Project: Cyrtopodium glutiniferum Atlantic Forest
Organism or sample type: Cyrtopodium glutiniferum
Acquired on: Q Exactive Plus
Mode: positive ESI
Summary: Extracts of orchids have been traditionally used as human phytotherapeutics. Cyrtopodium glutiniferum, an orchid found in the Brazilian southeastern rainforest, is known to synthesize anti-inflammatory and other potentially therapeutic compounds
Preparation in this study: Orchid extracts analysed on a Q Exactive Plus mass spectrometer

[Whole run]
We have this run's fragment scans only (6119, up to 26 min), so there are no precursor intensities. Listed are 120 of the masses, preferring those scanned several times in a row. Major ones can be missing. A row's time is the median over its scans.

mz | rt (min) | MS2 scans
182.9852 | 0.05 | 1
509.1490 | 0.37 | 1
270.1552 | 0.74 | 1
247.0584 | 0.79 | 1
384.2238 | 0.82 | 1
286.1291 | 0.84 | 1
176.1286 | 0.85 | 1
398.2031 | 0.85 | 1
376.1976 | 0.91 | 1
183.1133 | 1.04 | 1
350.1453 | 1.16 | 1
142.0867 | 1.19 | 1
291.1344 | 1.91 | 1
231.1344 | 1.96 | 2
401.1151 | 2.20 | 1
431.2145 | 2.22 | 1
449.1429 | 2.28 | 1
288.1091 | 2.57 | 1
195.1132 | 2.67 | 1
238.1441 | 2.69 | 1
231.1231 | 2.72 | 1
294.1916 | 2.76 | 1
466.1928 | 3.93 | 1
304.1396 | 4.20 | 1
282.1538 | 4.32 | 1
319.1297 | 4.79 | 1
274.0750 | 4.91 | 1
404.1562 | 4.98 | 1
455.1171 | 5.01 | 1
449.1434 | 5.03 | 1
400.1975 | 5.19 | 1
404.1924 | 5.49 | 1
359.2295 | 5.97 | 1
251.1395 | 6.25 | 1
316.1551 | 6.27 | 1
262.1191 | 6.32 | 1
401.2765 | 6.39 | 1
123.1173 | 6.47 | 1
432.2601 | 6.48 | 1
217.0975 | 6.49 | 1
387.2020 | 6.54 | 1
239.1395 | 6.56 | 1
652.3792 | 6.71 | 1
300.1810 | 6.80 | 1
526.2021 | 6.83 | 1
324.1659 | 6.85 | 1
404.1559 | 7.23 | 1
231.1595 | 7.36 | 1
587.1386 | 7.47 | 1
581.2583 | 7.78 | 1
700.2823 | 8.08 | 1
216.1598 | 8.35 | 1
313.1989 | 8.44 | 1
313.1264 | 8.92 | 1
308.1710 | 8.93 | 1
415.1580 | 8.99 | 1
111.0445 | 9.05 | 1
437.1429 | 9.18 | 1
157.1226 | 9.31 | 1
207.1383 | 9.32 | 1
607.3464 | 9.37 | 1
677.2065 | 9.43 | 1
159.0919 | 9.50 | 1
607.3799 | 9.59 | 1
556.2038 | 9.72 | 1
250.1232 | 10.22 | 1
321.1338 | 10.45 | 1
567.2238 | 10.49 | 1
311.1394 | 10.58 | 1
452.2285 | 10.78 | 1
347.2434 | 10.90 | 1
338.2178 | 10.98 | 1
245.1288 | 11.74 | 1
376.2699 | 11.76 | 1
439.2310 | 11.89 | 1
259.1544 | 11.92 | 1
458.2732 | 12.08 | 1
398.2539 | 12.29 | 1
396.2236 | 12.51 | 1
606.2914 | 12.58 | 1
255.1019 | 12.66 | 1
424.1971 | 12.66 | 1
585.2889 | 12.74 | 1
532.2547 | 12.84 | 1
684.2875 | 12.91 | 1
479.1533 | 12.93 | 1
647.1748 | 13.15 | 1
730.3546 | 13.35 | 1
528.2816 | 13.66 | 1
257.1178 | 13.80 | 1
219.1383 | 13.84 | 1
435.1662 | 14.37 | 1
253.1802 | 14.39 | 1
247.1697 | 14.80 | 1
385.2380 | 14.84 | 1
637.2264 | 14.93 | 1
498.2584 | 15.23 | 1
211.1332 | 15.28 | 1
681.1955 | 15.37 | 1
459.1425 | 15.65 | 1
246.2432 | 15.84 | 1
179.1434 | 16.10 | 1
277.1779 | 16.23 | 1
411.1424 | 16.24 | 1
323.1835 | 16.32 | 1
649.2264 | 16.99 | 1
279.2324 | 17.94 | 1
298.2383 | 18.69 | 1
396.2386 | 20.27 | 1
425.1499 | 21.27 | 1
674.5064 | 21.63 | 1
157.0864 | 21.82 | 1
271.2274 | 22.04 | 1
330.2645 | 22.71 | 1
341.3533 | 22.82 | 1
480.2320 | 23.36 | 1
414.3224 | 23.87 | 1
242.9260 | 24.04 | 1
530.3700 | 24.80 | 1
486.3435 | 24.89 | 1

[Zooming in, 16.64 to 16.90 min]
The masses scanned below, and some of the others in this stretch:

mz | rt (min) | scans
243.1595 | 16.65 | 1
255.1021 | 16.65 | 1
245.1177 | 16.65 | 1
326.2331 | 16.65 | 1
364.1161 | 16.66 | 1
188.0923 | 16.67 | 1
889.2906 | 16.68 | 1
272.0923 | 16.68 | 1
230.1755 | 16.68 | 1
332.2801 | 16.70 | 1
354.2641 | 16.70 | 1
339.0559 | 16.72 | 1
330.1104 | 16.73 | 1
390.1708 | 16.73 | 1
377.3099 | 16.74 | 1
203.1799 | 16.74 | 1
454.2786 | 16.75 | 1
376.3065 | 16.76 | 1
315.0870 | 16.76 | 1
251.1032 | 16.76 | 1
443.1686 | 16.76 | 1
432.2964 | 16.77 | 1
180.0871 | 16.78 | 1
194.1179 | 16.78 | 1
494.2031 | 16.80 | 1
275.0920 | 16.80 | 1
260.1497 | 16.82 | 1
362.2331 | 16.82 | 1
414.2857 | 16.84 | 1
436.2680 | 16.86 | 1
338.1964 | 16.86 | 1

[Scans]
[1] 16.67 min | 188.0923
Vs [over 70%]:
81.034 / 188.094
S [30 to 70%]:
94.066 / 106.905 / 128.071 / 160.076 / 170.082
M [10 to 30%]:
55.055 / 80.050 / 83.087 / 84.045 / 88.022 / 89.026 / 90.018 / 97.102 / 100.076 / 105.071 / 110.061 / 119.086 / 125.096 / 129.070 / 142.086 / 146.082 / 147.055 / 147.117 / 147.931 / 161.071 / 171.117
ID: Precursor loses H2O to 170.082, C2H2O to 146.082, CH2O2 to 142.086, C2H4O2 to 128.071. By mass alone: 170.082 C8H12NO3+, 146.082 C6H12NO3+, 128.071 C6H10NO2+, 125.096 C8H13O+, 119.086 C9H11+, 110.061 C6H8NO+, 100.076 C5H10NO+, 94.066 C6H8N+, 84.045 C4H6NO+, 81.034 C5H5O+, 80.050 C5H6N+, 55.055 C4H7+.

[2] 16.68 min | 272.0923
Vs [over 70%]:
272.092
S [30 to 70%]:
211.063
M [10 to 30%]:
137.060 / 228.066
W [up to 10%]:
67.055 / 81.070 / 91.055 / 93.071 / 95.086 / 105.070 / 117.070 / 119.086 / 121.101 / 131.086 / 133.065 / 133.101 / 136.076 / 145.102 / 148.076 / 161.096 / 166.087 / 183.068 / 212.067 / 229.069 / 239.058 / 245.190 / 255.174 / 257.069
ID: Likely formula C15H13NO4 ([M+H]+, ion C15H14NO4+).

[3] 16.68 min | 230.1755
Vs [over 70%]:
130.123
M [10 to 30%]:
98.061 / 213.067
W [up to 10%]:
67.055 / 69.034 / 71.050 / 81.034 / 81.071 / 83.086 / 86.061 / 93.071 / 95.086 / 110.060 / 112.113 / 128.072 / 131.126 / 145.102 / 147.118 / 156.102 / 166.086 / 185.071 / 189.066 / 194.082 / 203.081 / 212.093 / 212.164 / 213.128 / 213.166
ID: Likely Icaridin, CCC(C)OC(=O)N1CCCCC1CCO (C12H23NO3, [M+H]+).
Annotated peaks: m/z 69.034 C4H5O+; m/z 86.061 C4H8NO+; m/z 95.086 C7H11+; m/z 98.061 C5H8NO+; m/z 130.123 C7H16NO+ from *N1CCCCC1CCO
Possible structures for C12H23NO3 [M+H]+ (probability): Icaridin, CCC(C)OC(=O)N1CCCCC1CCO: 82%; other: 18%

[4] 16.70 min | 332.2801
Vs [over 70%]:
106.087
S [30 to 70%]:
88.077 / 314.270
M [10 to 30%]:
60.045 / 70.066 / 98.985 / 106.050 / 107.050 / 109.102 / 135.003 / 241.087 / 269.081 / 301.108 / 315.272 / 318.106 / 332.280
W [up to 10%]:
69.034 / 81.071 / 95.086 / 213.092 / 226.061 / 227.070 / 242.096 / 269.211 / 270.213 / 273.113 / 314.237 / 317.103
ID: Composition C18H38NO4+; not identified further.
Annotated peaks: m/z 60.045 C2H6NO+; m/z 69.034 C4H5O+; m/z 70.066 C4H8N+; m/z 81.071 C6H9+; m/z 88.077 C4H10NO+; m/z 95.086 C7H11+; m/z 106.050 C3H8NO3+; m/z 106.087 C4H12NO2+; m/z 107.050 C7H7O+; m/z 109.102 C8H13+; m/z 332.280 C18H38NO4+ precursor

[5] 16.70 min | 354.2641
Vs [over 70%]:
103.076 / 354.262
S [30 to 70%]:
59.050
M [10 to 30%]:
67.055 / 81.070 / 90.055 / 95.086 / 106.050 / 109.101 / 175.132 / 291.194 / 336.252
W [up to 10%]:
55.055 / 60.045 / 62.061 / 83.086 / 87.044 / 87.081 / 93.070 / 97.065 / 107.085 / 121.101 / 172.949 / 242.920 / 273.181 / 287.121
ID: Likely formula C20H35NO4 ([M+H]+, ion C20H36NO4+).
Annotated peaks: m/z 55.055 C4H7+; m/z 59.050 C3H7O+; m/z 60.045 C2H6NO+; m/z 62.061 C2H8NO+; m/z 67.055 C5H7+; m/z 81.070 C6H9+; m/z 83.086 C6H11+; m/z 87.044 C4H7O2+; m/z 87.081 C5H11O+; m/z 90.055 C3H8NO2+; m/z 93.070 C7H9+; m/z 95.086 C7H11+; m/z 97.065 C6H9O+; m/z 103.076 C5H11O2+; m/z 106.050 C3H8NO3+; m/z 107.085 C8H11+; m/z 109.101 C8H13+; m/z 121.101 C9H13+; m/z 354.262 C20H36NO4+ precursor

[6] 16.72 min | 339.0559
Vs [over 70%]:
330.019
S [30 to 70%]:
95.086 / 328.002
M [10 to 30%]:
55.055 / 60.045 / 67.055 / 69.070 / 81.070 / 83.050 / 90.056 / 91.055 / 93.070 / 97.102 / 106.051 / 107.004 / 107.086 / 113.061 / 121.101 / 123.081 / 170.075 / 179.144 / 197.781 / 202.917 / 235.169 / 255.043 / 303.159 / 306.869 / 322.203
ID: By mass alone: 123.081 C8H11O+, 113.061 C6H9O2+, 107.086 C8H11+, 106.051 C3H8NO3+, 97.102 C7H13+, 95.086 C7H11+, 93.070 C7H9+, 91.055 C7H7+, 90.056 C3H8NO2+, 81.070 C6H9+, 69.070 C5H9+, 67.055 C5H7+, 60.045 C2H6NO+.

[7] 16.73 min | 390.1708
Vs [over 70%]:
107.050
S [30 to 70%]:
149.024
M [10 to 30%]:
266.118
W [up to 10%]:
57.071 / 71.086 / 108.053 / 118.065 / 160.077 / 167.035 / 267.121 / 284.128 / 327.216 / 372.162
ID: Tentative composition C24H24NO4+.
Annotated peaks: m/z 71.086 C5H11+; m/z 107.050 C7H7O+; m/z 149.024 C8H5O3+; m/z 160.077 C10H10NO+; m/z 167.035 C8H7O4+; m/z 266.118 C17H16NO2+; m/z 372.162 C24H22NO3+ (H2O lost)

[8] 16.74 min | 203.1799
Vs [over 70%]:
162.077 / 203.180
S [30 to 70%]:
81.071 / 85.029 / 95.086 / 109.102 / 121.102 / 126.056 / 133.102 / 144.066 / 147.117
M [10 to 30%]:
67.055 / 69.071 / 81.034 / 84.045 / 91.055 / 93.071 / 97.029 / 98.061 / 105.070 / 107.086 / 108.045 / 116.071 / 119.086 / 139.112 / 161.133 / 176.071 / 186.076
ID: Composition C15H23+; not identified further.
Annotated peaks: m/z 67.055 C5H7+; m/z 69.071 C5H9+; m/z 81.071 C6H9+; m/z 91.055 C7H7+; m/z 93.071 C7H9+; m/z 95.086 C7H11+; m/z 105.070 C8H9+ (C7H14 lost); m/z 107.086 C8H11+ (C7H12 lost); m/z 109.102 C8H13+ (C7H10 lost); m/z 119.086 C9H11+ (C6H12 lost); m/z 121.102 C9H13+ (C6H10 lost); m/z 133.102 C10H13+ (C5H10 lost); m/z 147.117 C11H15+ (C4H8 lost); m/z 161.133 C12H17+ (C3H6 lost); m/z 203.180 C15H23+ precursor

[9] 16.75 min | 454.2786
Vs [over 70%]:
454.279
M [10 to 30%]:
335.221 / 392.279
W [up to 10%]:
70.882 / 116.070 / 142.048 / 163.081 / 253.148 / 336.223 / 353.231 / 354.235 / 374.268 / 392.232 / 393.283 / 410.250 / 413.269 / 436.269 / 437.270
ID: Likely formula C22H41NO7 ([M+Na]+, ion C22H41NNaO7+).
Annotated peaks: m/z 142.048 C4H9NNaO3+; m/z 335.221 C18H32NaO4+; m/z 353.231 C18H34NaO5+; m/z 374.268 C21H37NNaO3+ (CH4O4 lost); m/z 392.279 C21H39NNaO4+ (CH2O3 lost); m/z 436.269 C22H39NNaO6+ (H2O lost); m/z 454.279 C22H41NNaO7+ precursor

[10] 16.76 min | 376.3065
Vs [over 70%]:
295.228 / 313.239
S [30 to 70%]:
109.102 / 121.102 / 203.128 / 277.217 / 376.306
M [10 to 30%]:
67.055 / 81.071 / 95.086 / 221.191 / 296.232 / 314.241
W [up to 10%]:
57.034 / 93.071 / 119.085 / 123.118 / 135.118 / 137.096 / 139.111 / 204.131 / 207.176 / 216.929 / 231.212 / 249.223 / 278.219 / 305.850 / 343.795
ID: Likely formula C20H38O5 ([M+NH4]+, ion C20H42NO5+).
Annotated peaks: m/z 57.034 C3H5O+; m/z 67.055 C5H7+; m/z 81.071 C6H9+; m/z 93.071 C7H9+; m/z 95.086 C7H11+; m/z 109.102 C8H13+; m/z 121.102 C9H13+; m/z 123.118 C9H15+; m/z 135.118 C10H15+; m/z 137.096 C9H13O+; m/z 203.128 C10H19O4+; m/z 231.212 C17H27+; m/z 249.223 C17H29O+; m/z 277.217 C18H29O2+; m/z 295.228 C18H31O3+; m/z 313.239 C18H33O4+; m/z 376.306 C20H42NO5+ precursor
Possible structures for C20H38O5 [M+NH4]+ (probability): 10-(10-hydroxydecoxy)-10-oxodecanoic acid, O=C(O)CCCCCCCCC(=O)OCCCCCCCCCCO: 31%; 14-(6-hydroxyhexoxy)-14-oxotetradecanoic acid, O=C(O)CCCCCCCCCCCCC(=O)OCCCCCCO: 3%; other: 66%

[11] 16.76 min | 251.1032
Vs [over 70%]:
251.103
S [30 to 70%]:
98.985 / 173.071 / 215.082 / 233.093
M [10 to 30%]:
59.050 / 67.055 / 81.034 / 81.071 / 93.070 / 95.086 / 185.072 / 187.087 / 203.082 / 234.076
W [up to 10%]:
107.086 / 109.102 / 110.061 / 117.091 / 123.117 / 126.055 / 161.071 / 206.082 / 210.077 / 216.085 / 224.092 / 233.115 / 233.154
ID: Tentative composition C12H15N2O4+.
Annotated peaks: m/z 59.050 C3H7O+; m/z 67.055 C5H7+; m/z 81.034 C5H5O+; m/z 81.071 C6H9+; m/z 93.070 C7H9+; m/z 95.086 C7H11+; m/z 107.086 C8H11+; m/z 109.102 C8H13+; m/z 110.061 C6H8NO+; m/z 123.117 C9H15+; m/z 126.055 C6H8NO2+; m/z 161.071 C9H9N2O+ (C3H6O3 lost); m/z 173.071 C10H9N2O+ (C2H6O3 lost); m/z 185.072 C11H9N2O+; m/z 187.087 C11H11N2O+ (CH2O2 + H2O lost); m/z 203.082 C11H11N2O2+ (CH4O2 lost); m/z 206.082 C11H12NO3+ (CH3NO lost); m/z 210.077 C10H12NO4+ (C2H3N lost); m/z 215.082 C12H11N2O2+ (2 H2O lost); m/z 224.092 C11H14NO4+ (HCN lost); m/z 233.093 C12H13N2O3+ (H2O lost); m/z 234.076 C12H12NO4+ (NH3 lost); m/z 251.103 C12H15N2O4+ precursor
Possible structures for C12H14N2O4 [M+H]+ (probability): 2-(furan-2-yl)-5-(2S,3S,4-trihydroxybutyl)pyrazine, OCC(O)C(O)Cc1cnc(-c2ccco2)cn1: 10%; 2-(furan-2-yl)-6-(2S,3S,4-trihydroxybutyl)pyrazine, OCC(O)C(O)Cc1cncc(-c2ccco2)n1: 10%; other: 80%

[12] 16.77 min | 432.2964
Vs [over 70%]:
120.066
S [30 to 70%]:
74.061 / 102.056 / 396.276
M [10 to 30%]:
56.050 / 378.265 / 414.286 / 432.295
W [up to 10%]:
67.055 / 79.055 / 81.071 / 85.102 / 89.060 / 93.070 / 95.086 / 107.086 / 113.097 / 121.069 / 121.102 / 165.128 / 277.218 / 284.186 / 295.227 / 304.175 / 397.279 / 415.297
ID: Elutes with scan 9, and the two masses fit one molecule, C22H41NO7, as [M+Na]+ there and [M+H]+ here. That would make the ion C22H42NO7+.
Annotated peaks: m/z 56.050 C3H6N+; m/z 67.055 C5H7+; m/z 74.061 C3H8NO+; m/z 79.055 C6H7+; m/z 81.071 C6H9+; m/z 85.102 C6H13+; m/z 93.070 C7H9+; m/z 95.086 C7H11+; m/z 102.056 C4H8NO2+; m/z 107.086 C8H11+; m/z 120.066 C4H10NO3+; m/z 121.102 C9H13+; m/z 378.265 C22H36NO4+ (3 H2O lost); m/z 396.276 C22H38NO5+ (2 H2O lost); m/z 432.295 C22H42NO7+ precursor

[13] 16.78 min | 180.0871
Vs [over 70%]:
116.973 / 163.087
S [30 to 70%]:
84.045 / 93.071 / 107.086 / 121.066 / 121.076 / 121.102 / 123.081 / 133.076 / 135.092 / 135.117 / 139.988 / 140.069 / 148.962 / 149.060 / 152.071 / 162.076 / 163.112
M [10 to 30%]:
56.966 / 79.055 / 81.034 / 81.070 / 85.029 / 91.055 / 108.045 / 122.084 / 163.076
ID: Tentative composition C6H14NO5+. This scan alone may not settle the call. Much of the strong signal is not assigned to this ion.

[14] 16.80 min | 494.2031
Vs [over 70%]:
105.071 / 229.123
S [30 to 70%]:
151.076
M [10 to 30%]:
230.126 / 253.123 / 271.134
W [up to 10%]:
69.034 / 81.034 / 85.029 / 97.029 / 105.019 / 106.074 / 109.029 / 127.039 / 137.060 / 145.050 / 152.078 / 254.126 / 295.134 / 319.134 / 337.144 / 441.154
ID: Likely formula C24H28O10 ([M+NH4]+, ion C24H32NO10+).
Annotated peaks: m/z 85.029 C4H5O2+; m/z 105.071 C8H9+; m/z 127.039 C6H7O3+; m/z 137.060 C8H9O2+; m/z 145.050 C6H9O4+; m/z 151.076 C9H11O2+; m/z 229.123 C15H17O2+; m/z 253.123 C17H17O2+; m/z 271.134 C17H19O3+; m/z 295.134 C19H19O3+

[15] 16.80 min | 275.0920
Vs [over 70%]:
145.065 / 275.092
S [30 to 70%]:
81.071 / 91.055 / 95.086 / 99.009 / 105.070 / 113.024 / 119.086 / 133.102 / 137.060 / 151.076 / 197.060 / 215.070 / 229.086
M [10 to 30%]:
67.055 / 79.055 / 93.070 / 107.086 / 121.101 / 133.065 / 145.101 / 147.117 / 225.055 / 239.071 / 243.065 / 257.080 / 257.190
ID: Composition C15H15O5+; not identified further.
Annotated peaks: m/z 67.055 C5H7+; m/z 79.055 C6H7+; m/z 81.071 C6H9+; m/z 91.055 C7H7+; m/z 93.070 C7H9+; m/z 95.086 C7H11+; m/z 99.009 C4H3O3+; m/z 105.070 C8H9+; m/z 107.086 C8H11+; m/z 113.024 C5H5O3+; m/z 119.086 C9H11+; m/z 133.065 C9H9O+; m/z 137.060 C8H9O2+; m/z 145.065 C10H9O+; m/z 145.101 C11H13+; m/z 151.076 C9H11O2+; m/z 197.060 C13H9O2+ (C2H6O3 lost); m/z 225.055 C14H9O3+; m/z 229.086 C14H13O3+ (CH2O2 lost); m/z 239.071 C15H11O3+ (2 H2O lost); m/z 275.092 C15H15O5+ precursor

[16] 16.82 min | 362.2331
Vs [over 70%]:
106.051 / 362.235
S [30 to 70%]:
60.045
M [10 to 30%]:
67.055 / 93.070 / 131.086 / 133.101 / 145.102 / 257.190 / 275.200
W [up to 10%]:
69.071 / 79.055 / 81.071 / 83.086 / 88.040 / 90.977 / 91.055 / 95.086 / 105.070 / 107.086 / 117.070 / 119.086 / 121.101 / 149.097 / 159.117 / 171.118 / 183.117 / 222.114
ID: Composition C21H32NO4+; not identified further.
Annotated peaks: m/z 60.045 C2H6NO+; m/z 67.055 C5H7+; m/z 69.071 C5H9+; m/z 79.055 C6H7+; m/z 81.071 C6H9+; m/z 83.086 C6H11+; m/z 88.040 C3H6NO2+; m/z 91.055 C7H7+; m/z 93.070 C7H9+; m/z 95.086 C7H11+; m/z 105.070 C8H9+; m/z 106.051 C3H8NO3+; m/z 107.086 C8H11+; m/z 117.070 C9H9+; m/z 119.086 C9H11+; m/z 121.101 C9H13+; m/z 131.086 C10H11+; m/z 133.101 C10H13+; m/z 145.102 C11H13+; m/z 149.097 C10H13O+; m/z 159.117 C12H15+; m/z 171.118 C13H15+; m/z 183.117 C14H15+; m/z 222.114 C12H16NO3+; m/z 362.235 C21H32NO4+ precursor

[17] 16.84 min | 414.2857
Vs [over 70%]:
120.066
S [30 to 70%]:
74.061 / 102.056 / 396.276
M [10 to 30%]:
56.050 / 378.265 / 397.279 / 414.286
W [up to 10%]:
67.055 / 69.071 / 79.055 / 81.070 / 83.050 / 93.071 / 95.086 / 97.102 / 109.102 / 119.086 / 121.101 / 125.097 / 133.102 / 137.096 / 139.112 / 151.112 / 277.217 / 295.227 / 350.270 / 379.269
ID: Level 3: related to FA 16:1 amide of homoserine, with +C2H2O2 (+58.0055 Da). That gives C22H39NO6 ([M+H]+). Treat the relationship as a lead only.
Annotated peaks: m/z 56.050 C3H6N+; m/z 67.055 C5H7+; m/z 69.071 C5H9+; m/z 74.061 C3H8NO+; m/z 79.055 C6H7+; m/z 81.070 C6H9+; m/z 93.071 C7H9+; m/z 95.086 C7H11+; m/z 97.102 C7H13+; m/z 102.056 C4H8NO2+; m/z 109.102 C8H13+; m/z 120.066 C4H10NO3+; m/z 121.101 C9H13+; m/z 277.217 C18H29O2+; m/z 350.270 C21H36NO3+ (CH2O2 + H2O lost); m/z 396.276 C22H38NO5+ (H2O lost); m/z 414.286 C22H40NO6+ precursor

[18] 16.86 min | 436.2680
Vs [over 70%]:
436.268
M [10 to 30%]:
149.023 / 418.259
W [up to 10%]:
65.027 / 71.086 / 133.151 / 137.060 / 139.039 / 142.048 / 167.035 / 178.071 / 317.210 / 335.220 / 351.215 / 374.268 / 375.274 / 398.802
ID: Likely formula C22H39NO6 ([M+Na]+, ion C22H39NNaO6+).
Annotated peaks: m/z 71.086 C5H11+; m/z 137.060 C8H9O2+; m/z 139.039 C7H7O3+; m/z 142.048 C4H9NNaO3+; m/z 149.023 C8H5O3+; m/z 167.035 C8H7O4+; m/z 178.071 C6H12NO5+; m/z 317.210 C18H30NaO3+; m/z 374.268 C21H37NNaO3+ (CH2O3 lost); m/z 418.259 C22H37NNaO5+ (H2O lost); m/z 436.268 C22H39NNaO6+ precursor

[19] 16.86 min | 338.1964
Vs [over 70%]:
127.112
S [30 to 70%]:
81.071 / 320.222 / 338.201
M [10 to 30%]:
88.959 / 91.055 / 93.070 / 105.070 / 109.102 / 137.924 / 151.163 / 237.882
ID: By mass alone: 127.112 C8H15O+, 109.102 C8H13+, 105.070 C8H9+, 93.070 C7H9+, 91.055 C7H7+, 81.071 C6H9+.

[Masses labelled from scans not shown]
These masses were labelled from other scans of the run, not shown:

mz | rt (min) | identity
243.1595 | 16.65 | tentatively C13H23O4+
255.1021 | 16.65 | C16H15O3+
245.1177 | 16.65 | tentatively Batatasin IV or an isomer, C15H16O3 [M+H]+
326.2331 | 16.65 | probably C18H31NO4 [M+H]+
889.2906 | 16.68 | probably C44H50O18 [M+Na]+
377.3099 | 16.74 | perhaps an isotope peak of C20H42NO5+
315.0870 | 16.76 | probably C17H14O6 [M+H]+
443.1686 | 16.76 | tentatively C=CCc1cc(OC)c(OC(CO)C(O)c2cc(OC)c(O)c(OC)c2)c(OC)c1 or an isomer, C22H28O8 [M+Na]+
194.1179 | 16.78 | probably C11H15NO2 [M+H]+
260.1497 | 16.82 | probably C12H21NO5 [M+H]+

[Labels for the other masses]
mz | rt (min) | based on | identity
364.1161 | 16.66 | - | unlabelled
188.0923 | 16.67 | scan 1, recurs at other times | unlabelled (perhaps background, or a peak's tail)
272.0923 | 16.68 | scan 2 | probably C15H13NO4 [M+H]+
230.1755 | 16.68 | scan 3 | likely Icaridin, C12H23NO3 [M+H]+
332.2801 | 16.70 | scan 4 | C18H38NO4+
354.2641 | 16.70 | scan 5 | probably C20H35NO4 [M+H]+
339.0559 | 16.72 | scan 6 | unlabelled
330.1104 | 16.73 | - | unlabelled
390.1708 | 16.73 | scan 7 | tentatively C24H24NO4+
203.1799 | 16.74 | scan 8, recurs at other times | C15H23+ (perhaps background, or a peak's tail)
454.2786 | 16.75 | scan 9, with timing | probably [M+Na]+ of the molecule that gives 432.2964 (C22H41NO7)
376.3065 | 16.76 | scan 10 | probably C20H38O5 [M+NH4]+
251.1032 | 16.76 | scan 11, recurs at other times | tentatively C12H15N2O4+ (perhaps background, or a peak's tail)
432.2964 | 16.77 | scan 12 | probably C22H41NO7 [M+H]+
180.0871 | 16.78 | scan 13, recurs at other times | tentatively C6H14NO5+ (the spectrum may be mixed) (perhaps background, or a peak's tail)
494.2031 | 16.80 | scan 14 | probably C24H28O10 [M+NH4]+
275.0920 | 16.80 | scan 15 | C15H15O5+
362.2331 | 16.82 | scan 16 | C21H32NO4+
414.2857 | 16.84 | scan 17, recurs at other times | probably C22H39NO6 [M+H]+ (perhaps background, or a peak's tail)
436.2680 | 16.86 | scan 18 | probably C22H39NO6 [M+Na]+
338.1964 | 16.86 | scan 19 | unlabelled

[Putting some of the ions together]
- At 16.77 min, 2 masses probably come from one molecule, C22H41NO7: 432.2964 [M+H]+ and 454.2786 [M+Na]+.